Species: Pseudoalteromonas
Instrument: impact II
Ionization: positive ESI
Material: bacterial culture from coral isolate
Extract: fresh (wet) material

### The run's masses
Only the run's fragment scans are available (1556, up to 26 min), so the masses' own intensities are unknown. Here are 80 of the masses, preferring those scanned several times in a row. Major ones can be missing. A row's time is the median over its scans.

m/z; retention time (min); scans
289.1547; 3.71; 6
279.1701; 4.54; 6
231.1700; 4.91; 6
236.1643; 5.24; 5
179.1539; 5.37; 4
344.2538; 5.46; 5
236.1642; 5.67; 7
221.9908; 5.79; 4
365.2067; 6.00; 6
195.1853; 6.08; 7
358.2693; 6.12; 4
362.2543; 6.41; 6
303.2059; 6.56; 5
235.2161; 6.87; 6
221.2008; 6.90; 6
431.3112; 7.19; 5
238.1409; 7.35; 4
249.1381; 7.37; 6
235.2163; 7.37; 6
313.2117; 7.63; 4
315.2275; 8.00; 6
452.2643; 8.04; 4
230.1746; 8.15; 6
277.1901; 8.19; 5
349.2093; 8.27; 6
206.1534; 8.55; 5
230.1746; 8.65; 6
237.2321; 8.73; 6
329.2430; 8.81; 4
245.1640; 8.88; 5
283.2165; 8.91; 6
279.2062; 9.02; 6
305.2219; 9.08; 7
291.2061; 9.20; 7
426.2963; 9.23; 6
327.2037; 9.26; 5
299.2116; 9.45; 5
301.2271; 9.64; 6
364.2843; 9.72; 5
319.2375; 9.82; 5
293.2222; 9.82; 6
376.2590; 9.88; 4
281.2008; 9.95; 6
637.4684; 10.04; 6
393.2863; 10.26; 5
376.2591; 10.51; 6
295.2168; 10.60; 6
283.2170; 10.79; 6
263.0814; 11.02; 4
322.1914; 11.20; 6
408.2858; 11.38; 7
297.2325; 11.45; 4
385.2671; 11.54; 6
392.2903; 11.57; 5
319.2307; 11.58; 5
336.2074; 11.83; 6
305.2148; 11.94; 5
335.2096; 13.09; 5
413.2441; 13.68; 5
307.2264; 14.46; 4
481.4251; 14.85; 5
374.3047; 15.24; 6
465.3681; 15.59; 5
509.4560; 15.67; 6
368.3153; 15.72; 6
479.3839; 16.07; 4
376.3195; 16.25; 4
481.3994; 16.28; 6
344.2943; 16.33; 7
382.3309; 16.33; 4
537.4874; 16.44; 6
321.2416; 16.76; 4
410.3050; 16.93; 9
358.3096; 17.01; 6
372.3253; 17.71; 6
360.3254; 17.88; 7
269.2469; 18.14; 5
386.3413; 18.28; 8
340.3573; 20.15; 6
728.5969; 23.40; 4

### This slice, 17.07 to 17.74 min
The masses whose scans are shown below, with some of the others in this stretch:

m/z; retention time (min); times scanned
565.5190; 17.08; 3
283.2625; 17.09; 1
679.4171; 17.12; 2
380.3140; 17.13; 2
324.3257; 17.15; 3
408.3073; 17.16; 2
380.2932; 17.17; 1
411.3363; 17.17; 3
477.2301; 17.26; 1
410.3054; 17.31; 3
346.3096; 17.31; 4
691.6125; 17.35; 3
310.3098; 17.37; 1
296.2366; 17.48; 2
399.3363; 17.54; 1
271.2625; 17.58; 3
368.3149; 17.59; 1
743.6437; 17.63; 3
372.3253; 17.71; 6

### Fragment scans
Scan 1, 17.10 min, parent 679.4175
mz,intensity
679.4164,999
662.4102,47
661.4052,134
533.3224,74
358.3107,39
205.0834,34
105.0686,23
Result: Likely formula C39H60O8 ([M+Na]+, ion C39H60NaO8+). Confidence 0.86.
Annotated peaks: 205.0834: C10H14NaO3+; 533.3224: C32H46NaO5+; 661.4052: C39H58NaO7+ (loss of H2O); 679.4164: C39H60NaO8+ precursor

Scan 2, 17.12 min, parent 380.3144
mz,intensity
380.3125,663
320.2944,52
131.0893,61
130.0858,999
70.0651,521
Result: Candidate ion formulas, none certain: C23H42NO3+ 0.80. If right, neutral C23H41NO3, [M+H]+. If C23H42NO3+: peaks explained: 320.2944 C21H38NO+, 130.0858 C6H12NO2+, 70.0651 C4H8N+. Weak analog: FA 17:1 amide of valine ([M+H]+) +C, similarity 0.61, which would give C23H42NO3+.

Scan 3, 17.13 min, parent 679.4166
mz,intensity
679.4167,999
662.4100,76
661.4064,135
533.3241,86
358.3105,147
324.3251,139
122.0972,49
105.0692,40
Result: Likely formula C39H60O8 ([M+Na]+, ion C39H60NaO8+).

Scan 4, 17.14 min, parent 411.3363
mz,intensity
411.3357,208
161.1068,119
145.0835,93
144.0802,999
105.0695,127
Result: Likely formula C27H42N2O ([M+H]+, ion C27H43N2O+). Confidence 0.97. Likely class: Indoles and derivatives.
Annotated peaks: 105.0695: C8H9+; 144.0802: C10H10N+; 161.1068: C10H13N2+; 411.3357: C27H43N2O+ precursor

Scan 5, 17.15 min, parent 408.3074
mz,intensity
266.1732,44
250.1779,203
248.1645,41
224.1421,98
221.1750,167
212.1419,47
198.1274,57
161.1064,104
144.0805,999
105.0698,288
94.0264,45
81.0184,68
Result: Small ions: 161.1064 C10H13N2+, 144.0805 C10H10N+, 105.0698 C8H9+.

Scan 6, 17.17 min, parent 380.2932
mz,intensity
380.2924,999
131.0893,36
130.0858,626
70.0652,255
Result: Ion formula C24H39NNaO+; adduct and structure open. This ion alone may not settle the call.

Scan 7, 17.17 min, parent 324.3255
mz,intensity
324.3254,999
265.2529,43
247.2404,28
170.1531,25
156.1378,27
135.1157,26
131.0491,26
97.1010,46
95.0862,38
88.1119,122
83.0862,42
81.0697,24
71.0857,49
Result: Likely formula C21H41NO ([M+H]+, ion C21H42NO+). Confidence 0.71.
Chance of each structure for C21H41NO [M+H]+: amylamine-C16:1, CCCCCCC=CCCCCCCCC(=O)NCCCCC (0.11); something else (0.89)
Annotated peaks: 71.0857: C5H11+; 81.0697: C6H9+; 83.0862: C6H11+; 88.1119: C5H14N+; 95.0862: C7H11+; 97.1010: C7H13+; 135.1157: C10H15+; 156.1378: C9H18NO+; 170.1531: C10H20NO+; 265.2529: C18H33O+ (loss of C3H9N); 324.3254: C21H42NO+ precursor

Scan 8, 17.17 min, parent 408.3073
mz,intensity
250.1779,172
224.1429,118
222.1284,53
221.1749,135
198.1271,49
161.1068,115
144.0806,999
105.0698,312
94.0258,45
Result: Small ions: 161.1068 C10H13N2+, 144.0806 C10H10N+, 105.0698 C8H9+.

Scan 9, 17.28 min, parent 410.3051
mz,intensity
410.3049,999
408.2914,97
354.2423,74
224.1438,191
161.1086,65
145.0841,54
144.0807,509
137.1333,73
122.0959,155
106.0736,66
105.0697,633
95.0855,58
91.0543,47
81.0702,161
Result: Ion formula probably C27H40NO2+. Confidence 0.63.
Annotated peaks: 81.0702: C6H9+; 91.0543: C7H7+; 95.0855: C7H11+; 105.0697: C8H9+; 122.0959: C8H12N+; 137.1333: C10H17+; 144.0807: C10H10N+; 224.1438: C16H18N+; 354.2423: C23H32NO2+ (loss of C4H8); 410.3049: C27H40NO2+ precursor

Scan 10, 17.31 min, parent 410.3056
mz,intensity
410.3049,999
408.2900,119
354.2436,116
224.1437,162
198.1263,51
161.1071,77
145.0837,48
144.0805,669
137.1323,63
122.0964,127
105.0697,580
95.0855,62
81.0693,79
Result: Ion formula probably C27H40NO2+. Confidence 0.63.
Annotated peaks: 81.0693: C6H9+; 95.0855: C7H11+; 105.0697: C8H9+; 122.0964: C8H12N+; 137.1323: C10H17+; 144.0805: C10H10N+; 224.1437: C16H18N+; 354.2436: C23H32NO2+ (loss of C4H8); 410.3049: C27H40NO2+ precursor

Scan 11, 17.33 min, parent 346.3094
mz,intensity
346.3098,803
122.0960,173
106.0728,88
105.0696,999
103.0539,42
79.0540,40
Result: Ion formula C23H40NO+; adduct and structure open. Confidence 1.00.
Annotated peaks: 79.0540: C6H7+; 103.0539: C8H7+; 105.0696: C8H9+; 122.0960: C8H12N+; 346.3098: C23H40NO+ precursor

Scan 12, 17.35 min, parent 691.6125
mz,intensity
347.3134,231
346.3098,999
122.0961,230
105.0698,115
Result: The ion at 346.3098 would be the monomer if this is a proton-bound dimer. Small ions: 122.0961 C8H12N+, 105.0698 C8H9+.

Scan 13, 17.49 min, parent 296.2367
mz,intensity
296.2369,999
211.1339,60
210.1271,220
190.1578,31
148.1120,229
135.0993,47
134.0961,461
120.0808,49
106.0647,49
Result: Ion formula C21H30N+; adduct and structure open. Confidence 1.00.
Annotated peaks: 106.0647: C7H8N+; 120.0808: C8H10N+; 134.0961: C9H12N+; 148.1120: C10H14N+; 210.1271: C15H16N+ (loss of C6H14); 296.2369: C21H30N+ precursor

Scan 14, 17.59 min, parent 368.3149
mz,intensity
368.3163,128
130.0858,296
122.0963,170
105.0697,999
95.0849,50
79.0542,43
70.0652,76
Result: Ion formula probably C22H42NO3+. Confidence 0.71.
Annotated peaks: 70.0652: C4H8N+; 79.0542: C6H7+; 95.0849: C7H11+; 105.0697: C8H9+; 122.0963: C8H12N+; 130.0858: C6H12NO2+; 368.3163: C22H42NO3+ precursor

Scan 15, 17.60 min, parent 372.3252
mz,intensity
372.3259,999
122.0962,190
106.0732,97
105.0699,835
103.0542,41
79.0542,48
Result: Ion formula C25H42NO+; adduct and structure open. Confidence 1.00. Likely class: Benzene and substituted derivatives. Possibly formed in the source.
Annotated peaks: 79.0542: C6H7+; 103.0542: C8H7+; 105.0699: C8H9+; 122.0962: C8H12N+; 372.3259: C25H42NO+ precursor

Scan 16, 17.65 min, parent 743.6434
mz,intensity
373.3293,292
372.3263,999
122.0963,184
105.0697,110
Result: Ion formula C50H83N2O2+; adduct and structure open. Confidence 0.98.
Annotated peaks: 105.0697: C8H9+; 122.0963: C8H12N+; 372.3263: C25H42NO+

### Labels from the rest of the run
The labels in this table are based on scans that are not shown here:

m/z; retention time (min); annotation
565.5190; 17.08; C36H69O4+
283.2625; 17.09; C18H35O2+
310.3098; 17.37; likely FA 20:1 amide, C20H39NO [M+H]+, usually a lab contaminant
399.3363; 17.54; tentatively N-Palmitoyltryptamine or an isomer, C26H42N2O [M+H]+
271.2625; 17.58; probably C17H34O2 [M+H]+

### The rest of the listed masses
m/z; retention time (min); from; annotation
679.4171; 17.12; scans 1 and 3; probably C39H60O8 [M+Na]+
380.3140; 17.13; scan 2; unknown
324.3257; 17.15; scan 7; probably C21H41NO [M+H]+
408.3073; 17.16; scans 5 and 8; unknown
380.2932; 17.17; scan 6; probably C24H39NNaO+
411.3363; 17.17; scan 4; probably C27H42N2O [M+H]+
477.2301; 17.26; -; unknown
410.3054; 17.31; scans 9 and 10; tentatively C27H40NO2+
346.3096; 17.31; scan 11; C23H40NO+
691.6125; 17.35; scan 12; unknown
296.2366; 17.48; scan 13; C21H30N+
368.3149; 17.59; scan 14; tentatively C22H42NO3+
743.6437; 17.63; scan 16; C50H83N2O2+
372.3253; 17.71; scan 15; C25H42NO+